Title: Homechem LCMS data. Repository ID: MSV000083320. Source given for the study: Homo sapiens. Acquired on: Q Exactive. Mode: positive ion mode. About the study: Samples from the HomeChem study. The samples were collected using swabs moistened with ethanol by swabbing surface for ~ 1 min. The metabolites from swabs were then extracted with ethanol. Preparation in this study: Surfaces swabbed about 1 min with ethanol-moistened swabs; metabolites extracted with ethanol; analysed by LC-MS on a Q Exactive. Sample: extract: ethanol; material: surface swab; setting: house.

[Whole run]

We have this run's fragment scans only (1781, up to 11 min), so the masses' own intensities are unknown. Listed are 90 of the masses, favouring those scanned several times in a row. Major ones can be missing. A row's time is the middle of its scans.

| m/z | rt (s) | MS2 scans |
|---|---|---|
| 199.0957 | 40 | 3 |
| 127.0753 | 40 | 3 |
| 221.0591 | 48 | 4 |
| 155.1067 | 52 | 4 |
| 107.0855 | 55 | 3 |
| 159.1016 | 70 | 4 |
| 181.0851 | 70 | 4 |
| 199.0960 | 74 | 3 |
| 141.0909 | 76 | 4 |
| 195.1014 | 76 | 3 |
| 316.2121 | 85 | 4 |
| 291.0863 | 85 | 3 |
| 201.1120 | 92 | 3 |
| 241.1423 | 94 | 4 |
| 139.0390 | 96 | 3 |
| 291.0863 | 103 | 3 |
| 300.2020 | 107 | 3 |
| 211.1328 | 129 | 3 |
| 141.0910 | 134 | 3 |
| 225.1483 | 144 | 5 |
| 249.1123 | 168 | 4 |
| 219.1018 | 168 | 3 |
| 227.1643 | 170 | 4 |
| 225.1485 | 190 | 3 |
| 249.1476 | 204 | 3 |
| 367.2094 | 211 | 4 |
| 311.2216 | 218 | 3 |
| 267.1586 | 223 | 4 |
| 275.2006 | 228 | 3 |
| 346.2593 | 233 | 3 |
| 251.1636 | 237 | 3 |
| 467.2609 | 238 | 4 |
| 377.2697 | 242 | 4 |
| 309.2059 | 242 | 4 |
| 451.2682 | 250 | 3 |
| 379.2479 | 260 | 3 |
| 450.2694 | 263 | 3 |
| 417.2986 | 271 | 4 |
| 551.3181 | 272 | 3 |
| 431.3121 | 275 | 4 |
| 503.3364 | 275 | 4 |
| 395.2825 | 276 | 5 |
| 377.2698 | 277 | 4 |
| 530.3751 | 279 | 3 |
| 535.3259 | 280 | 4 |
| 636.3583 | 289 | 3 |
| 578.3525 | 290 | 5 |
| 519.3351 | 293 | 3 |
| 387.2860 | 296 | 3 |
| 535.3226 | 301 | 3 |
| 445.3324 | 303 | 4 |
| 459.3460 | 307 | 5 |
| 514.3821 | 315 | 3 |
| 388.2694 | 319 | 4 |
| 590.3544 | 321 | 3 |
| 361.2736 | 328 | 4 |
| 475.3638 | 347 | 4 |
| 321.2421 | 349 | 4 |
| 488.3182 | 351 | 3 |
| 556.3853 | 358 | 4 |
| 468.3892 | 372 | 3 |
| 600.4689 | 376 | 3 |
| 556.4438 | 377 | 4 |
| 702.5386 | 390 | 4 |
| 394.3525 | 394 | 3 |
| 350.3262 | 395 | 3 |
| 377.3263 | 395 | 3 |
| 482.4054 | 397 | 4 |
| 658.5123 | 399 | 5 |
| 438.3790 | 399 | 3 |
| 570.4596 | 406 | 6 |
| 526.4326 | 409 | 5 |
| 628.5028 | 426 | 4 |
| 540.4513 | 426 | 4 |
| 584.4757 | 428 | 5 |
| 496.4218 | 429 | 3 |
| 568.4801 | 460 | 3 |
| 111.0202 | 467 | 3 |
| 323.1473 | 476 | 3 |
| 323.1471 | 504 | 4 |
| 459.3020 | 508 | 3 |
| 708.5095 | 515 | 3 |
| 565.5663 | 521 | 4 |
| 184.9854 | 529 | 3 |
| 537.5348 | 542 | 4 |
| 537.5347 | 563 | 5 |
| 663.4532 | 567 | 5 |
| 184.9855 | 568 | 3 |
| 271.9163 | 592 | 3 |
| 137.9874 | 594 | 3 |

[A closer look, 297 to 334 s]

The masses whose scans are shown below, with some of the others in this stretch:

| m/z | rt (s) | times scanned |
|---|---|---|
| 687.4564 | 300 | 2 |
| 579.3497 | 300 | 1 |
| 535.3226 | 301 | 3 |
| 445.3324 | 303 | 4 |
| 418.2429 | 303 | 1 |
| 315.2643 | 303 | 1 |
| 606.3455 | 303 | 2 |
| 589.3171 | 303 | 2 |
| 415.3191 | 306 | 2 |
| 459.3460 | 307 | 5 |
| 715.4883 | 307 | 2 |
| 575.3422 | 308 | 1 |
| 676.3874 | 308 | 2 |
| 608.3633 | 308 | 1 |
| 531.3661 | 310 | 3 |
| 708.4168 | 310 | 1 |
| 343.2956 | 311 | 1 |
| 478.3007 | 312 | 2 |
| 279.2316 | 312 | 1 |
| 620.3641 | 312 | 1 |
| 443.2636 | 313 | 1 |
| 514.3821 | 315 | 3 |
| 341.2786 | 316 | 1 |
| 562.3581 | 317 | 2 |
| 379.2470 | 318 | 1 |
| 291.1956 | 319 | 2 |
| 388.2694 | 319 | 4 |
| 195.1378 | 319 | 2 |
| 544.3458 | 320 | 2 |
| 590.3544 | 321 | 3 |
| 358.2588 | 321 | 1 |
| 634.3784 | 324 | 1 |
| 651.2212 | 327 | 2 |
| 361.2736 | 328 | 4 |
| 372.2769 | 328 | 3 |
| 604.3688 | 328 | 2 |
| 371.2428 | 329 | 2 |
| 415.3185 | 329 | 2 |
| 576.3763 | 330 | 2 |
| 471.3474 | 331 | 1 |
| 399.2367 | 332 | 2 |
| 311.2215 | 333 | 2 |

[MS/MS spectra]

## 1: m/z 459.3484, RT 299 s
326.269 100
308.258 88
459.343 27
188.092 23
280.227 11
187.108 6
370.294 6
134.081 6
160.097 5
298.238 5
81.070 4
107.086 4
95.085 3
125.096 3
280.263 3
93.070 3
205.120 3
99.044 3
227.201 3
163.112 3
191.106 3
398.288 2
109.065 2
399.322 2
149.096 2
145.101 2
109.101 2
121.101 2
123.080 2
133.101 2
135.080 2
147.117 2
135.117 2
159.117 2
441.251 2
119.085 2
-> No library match. No formula scored well. By mass alone: 160.097 C7H14NO3+, 134.081 C5H12NO3+.

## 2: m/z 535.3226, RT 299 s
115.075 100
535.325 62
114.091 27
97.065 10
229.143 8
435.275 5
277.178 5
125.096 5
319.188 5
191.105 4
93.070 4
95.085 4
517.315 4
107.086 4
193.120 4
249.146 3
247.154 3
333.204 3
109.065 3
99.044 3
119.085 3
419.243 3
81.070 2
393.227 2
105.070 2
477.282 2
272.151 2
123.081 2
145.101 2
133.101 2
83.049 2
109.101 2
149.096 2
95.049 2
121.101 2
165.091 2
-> Ion formula probably C28H48NaO8+. A better scan would help confirm this.
Assigned peaks:
- 535.325: precursor
- 435.275: C25H39O6+
- 319.188: C17H28NaO4+
- 277.178: C15H26NaO3+
- 229.143: C12H21O4+
- 125.096: C8H13O+
- 115.075: C6H11O2+
- 97.065: C6H9O+

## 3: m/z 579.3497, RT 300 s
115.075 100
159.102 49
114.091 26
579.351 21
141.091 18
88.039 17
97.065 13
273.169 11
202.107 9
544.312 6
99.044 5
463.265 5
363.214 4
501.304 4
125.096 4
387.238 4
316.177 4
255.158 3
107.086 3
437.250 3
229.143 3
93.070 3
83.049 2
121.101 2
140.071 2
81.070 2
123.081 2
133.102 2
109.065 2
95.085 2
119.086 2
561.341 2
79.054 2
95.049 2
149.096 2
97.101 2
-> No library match. Tentative formulas, best first: C27H51N2O11+, score 0.31. By mass alone: 159.102 C8H15O3+, 141.091 C8H13O2+, 115.075 C6H11O2+, 114.091 C6H12NO+, 97.065 C6H9O+, 88.039 C3H6NO2+.

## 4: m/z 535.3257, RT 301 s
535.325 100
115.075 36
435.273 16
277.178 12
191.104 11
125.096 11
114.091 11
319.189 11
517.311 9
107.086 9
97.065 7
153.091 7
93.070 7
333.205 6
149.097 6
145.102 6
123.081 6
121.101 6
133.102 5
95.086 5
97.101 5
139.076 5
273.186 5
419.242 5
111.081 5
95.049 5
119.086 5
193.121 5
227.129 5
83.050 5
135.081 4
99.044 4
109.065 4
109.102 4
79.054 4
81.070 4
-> Ion formula probably C30H47O8+. A better scan would help confirm this.
Assigned peaks:
- 535.325: precursor
- 435.273: C25H39O6+
- 419.242: C24H35O6+
- 333.205: C20H29O4+
- 193.121: C12H17O2+
- 153.091: C9H13O2+
- 149.097: C10H13O+
- 145.102: C11H13+
- 139.076: C8H11O2+
- 135.081: C9H11O+
- 133.102: C10H13+
- 125.096: C8H13O+
- 123.081: C8H11O+
- 121.101: C9H13+
- 119.086: C9H11+
- 115.075: C6H11O2+
- 111.081: C7H11O+
- 109.102: C8H13+
- 109.065: C7H9O+
- 107.086: C8H11+
- 99.044: C5H7O2+
- 97.101: C7H13+
- 97.065: C6H9O+
- 95.086: C7H11+
- 95.049: C6H7O+
- 93.070: C7H9+
- 83.050: C5H7O+
- 81.070: C6H9+
- 79.054: C6H7+
Structure candidates for C30H46O8 [M+H]+, most likely first:
- Cucurbitacin H, CC1(C)C(=O)C(O)CC2C1=CCC1C2(C)C(=O)CC2(C)C(C(C)(O)C(=O)CC(O)C(C)(C)O)C(O)CC12C 0.10
- CC(C)(O)C(O)CC(=O)C(C)(O)C1C(O)CC2(C)C3CC=C4C(CC(=O)C(O)C4(C)C)C3(C)C(=O)CC12C 0.08
- something else 0.82

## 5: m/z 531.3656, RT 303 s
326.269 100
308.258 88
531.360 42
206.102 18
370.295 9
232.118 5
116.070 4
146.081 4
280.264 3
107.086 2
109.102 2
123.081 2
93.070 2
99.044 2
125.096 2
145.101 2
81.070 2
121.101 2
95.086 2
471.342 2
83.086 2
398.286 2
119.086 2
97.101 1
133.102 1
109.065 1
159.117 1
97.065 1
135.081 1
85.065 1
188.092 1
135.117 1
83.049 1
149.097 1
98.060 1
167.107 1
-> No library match. Tentative formulas, best first: C27H51N2O8+, score 0.10.

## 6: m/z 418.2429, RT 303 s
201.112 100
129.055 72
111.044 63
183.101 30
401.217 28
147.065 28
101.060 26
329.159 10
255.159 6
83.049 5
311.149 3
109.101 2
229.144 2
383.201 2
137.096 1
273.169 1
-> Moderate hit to (AA-BD)2 cylic, O=C1CCCCC(=O)OCCCCOC(=O)CCCCC(=O)OCCCCO1; C20H32O8 as [M+NH4]+. The formula is firmer than the structure.
Assigned peaks:
- 401.217: C20H33O8+ (NH3 lost)
- 255.159: C14H23O4+
- 201.112: C10H17O4+
- 183.101: C10H15O3+
- 147.065: C6H11O4+
- 129.055: C6H9O3+
- 111.044: C6H7O2+
- 101.060: C5H9O2+
- 83.049: C5H7O+

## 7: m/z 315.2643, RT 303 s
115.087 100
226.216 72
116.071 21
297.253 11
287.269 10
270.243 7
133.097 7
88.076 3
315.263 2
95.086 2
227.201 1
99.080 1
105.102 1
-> Likely formula C17H34N2O3 ([M+H]+, ion C17H35N2O3+).
Assigned peaks:
- 315.263: precursor
- 297.253: C17H33N2O2+ (H2O lost)
- 287.269: C16H35N2O2+ (CO lost)
- 270.243: C16H32NO2+ (CH3NO lost)
- 226.216: C14H28NO+ (C3H7NO2 lost)
- 133.097: C5H13N2O2+
- 116.071: C5H10NO2+
- 115.087: C5H11N2O+

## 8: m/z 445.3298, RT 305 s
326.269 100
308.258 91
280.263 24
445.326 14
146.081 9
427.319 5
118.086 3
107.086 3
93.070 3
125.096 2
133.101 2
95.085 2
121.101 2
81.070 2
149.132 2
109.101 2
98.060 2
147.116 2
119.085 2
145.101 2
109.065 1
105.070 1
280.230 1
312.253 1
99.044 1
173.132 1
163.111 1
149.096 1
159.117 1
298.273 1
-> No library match. Tentative formulas, best first: C22H46N4O3P+, score 0.19. By mass alone: 146.081 C6H12NO3+.

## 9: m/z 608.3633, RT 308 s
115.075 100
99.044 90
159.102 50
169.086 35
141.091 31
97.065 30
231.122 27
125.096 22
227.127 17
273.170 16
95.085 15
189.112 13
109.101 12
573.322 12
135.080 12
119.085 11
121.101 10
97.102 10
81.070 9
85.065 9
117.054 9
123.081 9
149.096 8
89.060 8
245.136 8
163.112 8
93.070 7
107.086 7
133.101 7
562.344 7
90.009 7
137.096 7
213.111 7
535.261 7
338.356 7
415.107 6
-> Likely formula C29H50O12 ([M+NH4]+, ion C29H54NO12+).
Assigned peaks:
- 273.170: C14H25O5+
- 231.122: C11H19O5+
- 227.127: C12H19O4+
- 213.111: C11H17O4+
- 189.112: C9H17O4+
- 169.086: C9H13O3+
- 163.112: C11H15O+
- 159.102: C8H15O3+
- 149.096: C10H13O+
- 141.091: C8H13O2+
- 137.096: C9H13O+
- 135.080: C9H11O+
- 133.101: C10H13+
- 125.096: C8H13O+
- 123.081: C8H11O+
- 121.101: C9H13+
- 119.085: C9H11+
- 117.054: C5H9O3+
- 115.075: C6H11O2+
- 109.101: C8H13+
- 107.086: C8H11+
- 99.044: C5H7O2+
- 97.102: C7H13+
- 97.065: C6H9O+
- 95.085: C7H11+
- 93.070: C7H9+
- 89.060: C4H9O2+
- 85.065: C5H9O+
- 81.070: C6H9+

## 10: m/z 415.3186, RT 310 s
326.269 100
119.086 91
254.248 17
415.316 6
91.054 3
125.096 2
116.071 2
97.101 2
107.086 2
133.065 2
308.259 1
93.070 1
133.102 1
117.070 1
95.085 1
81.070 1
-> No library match. Tentative formulas, best first: C22H43N2O5+, score 0.36. By mass alone: 119.086 C9H11+.

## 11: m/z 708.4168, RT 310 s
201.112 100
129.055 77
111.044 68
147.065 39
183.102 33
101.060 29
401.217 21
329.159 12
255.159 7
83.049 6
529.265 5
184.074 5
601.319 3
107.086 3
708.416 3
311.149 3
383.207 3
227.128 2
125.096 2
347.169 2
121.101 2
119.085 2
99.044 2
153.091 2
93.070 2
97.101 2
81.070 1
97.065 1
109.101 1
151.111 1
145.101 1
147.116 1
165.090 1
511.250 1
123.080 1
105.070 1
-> Likely formula C34H58O14 ([M+NH4]+, ion C34H62NO14+).
Assigned peaks:
- 708.416: precursor
- 401.217: C20H33O8+
- 329.159: C16H25O7+
- 255.159: C14H23O4+
- 201.112: C10H17O4+
- 183.102: C10H15O3+
- 147.065: C6H11O4+
- 129.055: C6H9O3+
- 111.044: C6H7O2+
- 101.060: C5H9O2+
- 83.049: C5H7O+
Structure candidates for C34H58O14 [M+NH4]+, most likely first:
- O=C(CCCCC(=O)OCCCCOC(=O)CCCCC(=O)OCCCCOC(=O)CCCCC(=O)OCCCCO)OCCCCO (in silico) 0.14
- something else 0.86

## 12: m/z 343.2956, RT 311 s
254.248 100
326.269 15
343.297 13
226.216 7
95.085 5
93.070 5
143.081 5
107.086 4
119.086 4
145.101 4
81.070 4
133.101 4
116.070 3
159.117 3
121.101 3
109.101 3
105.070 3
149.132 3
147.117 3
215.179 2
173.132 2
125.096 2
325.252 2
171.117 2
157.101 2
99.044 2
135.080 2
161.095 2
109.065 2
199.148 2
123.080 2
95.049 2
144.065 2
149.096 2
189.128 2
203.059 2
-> Ion formula C19H39N2O3+; adduct and structure open.
Assigned peaks:
- 343.297: precursor
- 326.269: C19H36NO3+ (NH3 lost)
- 254.248: C16H32NO+ (C3H7NO2 lost)
- 226.216: C14H28NO+
- 143.081: C6H11N2O2+
- 107.086: C8H11+
- 95.085: C7H11+
- 93.070: C7H9+

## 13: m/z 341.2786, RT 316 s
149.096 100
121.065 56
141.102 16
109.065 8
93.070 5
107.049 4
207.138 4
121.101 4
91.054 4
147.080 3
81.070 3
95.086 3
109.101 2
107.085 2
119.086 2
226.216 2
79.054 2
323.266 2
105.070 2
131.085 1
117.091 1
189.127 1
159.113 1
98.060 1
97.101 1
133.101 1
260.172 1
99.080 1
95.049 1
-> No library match. Tentative formulas, best first: C19H37N2O3+, score 0.81. Top candidate: [M+H]+ of C19H36N2O3. Assuming C19H37N2O3+: fragment formulas: 149.096 C10H13O+, 141.102 C7H13N2O+, 121.065 C8H9O+, 109.065 C7H9O+, 107.049 C7H7O+, 93.070 C7H9+.

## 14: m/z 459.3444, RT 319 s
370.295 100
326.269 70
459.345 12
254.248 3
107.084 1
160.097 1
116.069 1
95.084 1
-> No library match. Tentative formulas, best first: C24H47N2O6+, score 0.12.

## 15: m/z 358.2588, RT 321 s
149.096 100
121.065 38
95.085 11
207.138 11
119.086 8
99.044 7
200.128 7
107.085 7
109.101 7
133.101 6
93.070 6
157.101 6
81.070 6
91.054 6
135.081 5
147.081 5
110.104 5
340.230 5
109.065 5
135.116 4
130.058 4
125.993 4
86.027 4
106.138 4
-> Ion formula C19H36NO5+; adduct and structure open. This ion alone may not settle the call.
Assigned peaks:
- 200.128: C10H18NO3+
- 157.101: C12H13+
- 149.096: C10H13O+
- 147.081: C10H11O+
- 135.116: C10H15+
- 135.081: C9H11O+
- 133.101: C10H13+
- 121.065: C8H9O+
- 119.086: C9H11+
- 109.101: C8H13+
- 109.065: C7H9O+
- 107.085: C8H11+
- 99.044: C5H7O2+
- 95.085: C7H11+
- 93.070: C7H9+
- 91.054: C7H7+
- 81.070: C6H9+

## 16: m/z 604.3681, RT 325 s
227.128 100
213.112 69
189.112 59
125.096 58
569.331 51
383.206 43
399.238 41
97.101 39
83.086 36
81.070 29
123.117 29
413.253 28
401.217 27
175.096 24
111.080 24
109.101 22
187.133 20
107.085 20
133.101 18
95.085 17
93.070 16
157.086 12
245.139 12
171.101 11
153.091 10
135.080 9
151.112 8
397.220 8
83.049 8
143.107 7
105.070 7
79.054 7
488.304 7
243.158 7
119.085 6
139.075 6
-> Likely formula C30H50O11 ([M+NH4]+, ion C30H54NO11+). Likely class: Glycerolipids.
Assigned peaks:
- 569.331: C30H49O10+ (H2O + NH3 lost)
- 488.304: C21H46NO11+
- 413.253: C22H37O7+
- 401.217: C20H33O8+
- 399.238: C21H35O7+
- 397.220: C21H33O7+
- 383.206: C20H31O7+
- 245.139: C12H21O5+
- 243.158: C13H23O4+
- 227.128: C12H19O4+
- 213.112: C11H17O4+
- 189.112: C9H17O4+
- 187.133: C10H19O3+
- 175.096: C8H15O4+
- 171.101: C9H15O3+
- 157.086: C8H13O3+
- 153.091: C9H13O2+
- 151.112: C10H15O+
- 143.107: C8H15O2+
- 139.075: C8H11O2+
- 135.080: C9H11O+
- 133.101: C10H13+
- 125.096: C8H13O+
- 123.117: C9H15+
- 119.085: C9H11+
- 111.080: C7H11O+
- 109.101: C8H13+
- 107.085: C8H11+
- 105.070: C8H9+
- 97.101: C7H13+
- 95.085: C7H11+
- 93.070: C7H9+
- 83.086: C6H11+
- 83.049: C5H7O+
- 81.070: C6H9+
- 79.054: C6H7+

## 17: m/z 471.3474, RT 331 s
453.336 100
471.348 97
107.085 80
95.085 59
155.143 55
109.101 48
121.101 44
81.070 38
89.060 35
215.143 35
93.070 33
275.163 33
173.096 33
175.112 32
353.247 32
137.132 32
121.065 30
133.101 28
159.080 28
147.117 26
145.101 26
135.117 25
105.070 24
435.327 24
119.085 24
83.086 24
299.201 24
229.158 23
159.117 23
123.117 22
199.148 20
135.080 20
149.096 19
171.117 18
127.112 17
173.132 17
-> Likely formula C30H46O4 ([M+H]+, ion C30H47O4+).
Assigned peaks:
- 471.348: precursor
- 453.336: C30H45O3+ (H2O lost)
- 435.327: C30H43O2+ (2 H2O lost)
- 353.247: C24H33O2+
- 299.201: C20H27O2+
- 275.163: C17H23O3+
- 229.158: C16H21O+
- 215.143: C15H19O+
- 199.148: C15H19+
- 175.112: C12H15O+
- 173.132: C13H17+
- 173.096: C12H13O+
- 171.117: C13H15+
- 159.117: C12H15+
- 159.080: C11H11O+
- 155.143: C10H19O+
- 149.096: C10H13O+
- 147.117: C11H15+
- 145.101: C11H13+
- 137.132: C10H17+
- 135.117: C10H15+
- 135.080: C9H11O+
- 133.101: C10H13+
- 127.112: C8H15O+
- 123.117: C9H15+
- 121.101: C9H13+
- 121.065: C8H9O+
- 119.085: C9H11+
- 109.101: C8H13+
- 107.085: C8H11+
- 105.070: C8H9+
- 95.085: C7H11+
- 93.070: C7H9+
- 83.086: C6H11+
- 81.070: C6H9+
Structure candidates for C30H46O4 [M+H]+, most likely first:
- CC(C)C(=O)CCC(C)C1CCC2(C)C3=C(C(=O)CC12C)C1(C)CCC(O)C(C)(C)C1CC3=O 0.11
- 11-Keto-beta-boswellic acid, CC1CCC2(C)CCC3(C)C(=CC(=O)C4C5(C)CCC(O)C(C)(C(=O)O)C5CCC43C)C2C1C 0.04
- something else 0.85

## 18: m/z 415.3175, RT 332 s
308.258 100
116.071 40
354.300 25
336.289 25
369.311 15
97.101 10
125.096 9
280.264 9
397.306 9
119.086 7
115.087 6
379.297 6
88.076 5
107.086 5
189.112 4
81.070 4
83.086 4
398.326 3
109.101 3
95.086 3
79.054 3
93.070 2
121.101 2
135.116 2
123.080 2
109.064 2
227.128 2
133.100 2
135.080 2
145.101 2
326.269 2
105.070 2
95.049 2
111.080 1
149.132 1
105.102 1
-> Formula only (level 4): C22H42N2O5, [M+H]+.
Assigned peaks:
- 397.306: C22H41N2O4+ (H2O lost)
- 379.297: C22H39N2O3+ (2 H2O lost)
- 369.311: C21H41N2O3+ (CH2O2 lost)
- 354.300: C21H40NO3+ (CH3NO2 lost)
- 336.289: C21H38NO2+ (CH5NO3 lost)
- 308.258: C19H34NO2+
- 280.264: C18H34NO+
- 189.112: C9H17O4+
- 125.096: C8H13O+
- 119.086: C9H11+
- 116.071: C5H10NO2+
- 115.087: C5H11N2O+
- 107.086: C8H11+
- 97.101: C7H13+
- 88.076: C4H10NO+

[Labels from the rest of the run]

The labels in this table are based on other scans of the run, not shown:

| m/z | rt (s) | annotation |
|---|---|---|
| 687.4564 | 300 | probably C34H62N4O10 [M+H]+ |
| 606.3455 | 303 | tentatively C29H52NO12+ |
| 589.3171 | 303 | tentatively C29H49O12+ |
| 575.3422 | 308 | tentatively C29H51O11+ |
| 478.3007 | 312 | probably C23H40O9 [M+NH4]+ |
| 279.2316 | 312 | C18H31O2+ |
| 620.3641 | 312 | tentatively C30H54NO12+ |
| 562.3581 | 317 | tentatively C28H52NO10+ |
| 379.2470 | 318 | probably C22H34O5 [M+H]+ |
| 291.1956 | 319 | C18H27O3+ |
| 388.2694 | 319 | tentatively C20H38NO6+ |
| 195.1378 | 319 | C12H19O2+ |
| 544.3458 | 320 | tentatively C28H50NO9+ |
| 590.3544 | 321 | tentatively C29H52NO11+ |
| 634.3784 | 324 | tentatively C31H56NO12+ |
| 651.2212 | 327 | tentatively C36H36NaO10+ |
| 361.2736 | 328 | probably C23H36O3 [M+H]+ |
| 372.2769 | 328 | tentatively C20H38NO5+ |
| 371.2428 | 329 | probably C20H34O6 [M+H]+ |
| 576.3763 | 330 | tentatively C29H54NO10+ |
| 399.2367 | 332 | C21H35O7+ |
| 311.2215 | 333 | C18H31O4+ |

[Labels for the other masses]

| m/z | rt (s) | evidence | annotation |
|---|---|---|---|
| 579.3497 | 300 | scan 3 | no label |
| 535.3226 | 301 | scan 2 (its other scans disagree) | tentatively C28H48NaO8+ |
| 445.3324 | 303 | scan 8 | no label |
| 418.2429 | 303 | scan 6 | tentatively (AA-BD)2 cylic or an isomer, C20H32O8 [M+NH4]+, usually a lab contaminant |
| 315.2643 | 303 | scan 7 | probably C17H34N2O3 [M+H]+ |
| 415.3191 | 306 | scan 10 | no label |
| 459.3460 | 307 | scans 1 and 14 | no label |
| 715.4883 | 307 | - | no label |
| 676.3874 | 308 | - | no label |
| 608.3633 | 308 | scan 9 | probably C29H50O12 [M+NH4]+ |
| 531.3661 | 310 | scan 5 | no label |
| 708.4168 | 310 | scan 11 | probably C34H58O14 [M+NH4]+ |
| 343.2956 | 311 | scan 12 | C19H39N2O3+ |
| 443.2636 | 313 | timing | probably [M+H-H2O]+ of the molecule that gives 478.3007 (C23H40O9) |
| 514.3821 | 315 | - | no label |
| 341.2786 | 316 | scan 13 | no label |
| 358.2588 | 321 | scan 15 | probably C19H36NO5+ |
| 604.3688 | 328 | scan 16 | probably C30H50O11 [M+NH4]+ |
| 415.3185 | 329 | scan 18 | probably C22H42N2O5 [M+H]+ |
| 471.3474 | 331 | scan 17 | probably C30H46O4 [M+H]+ |

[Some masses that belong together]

- At 312 s, 2 masses probably come from one molecule, C23H40O9: 478.3007 [M+NH4]+ and 443.2636 [M+H-H2O]+.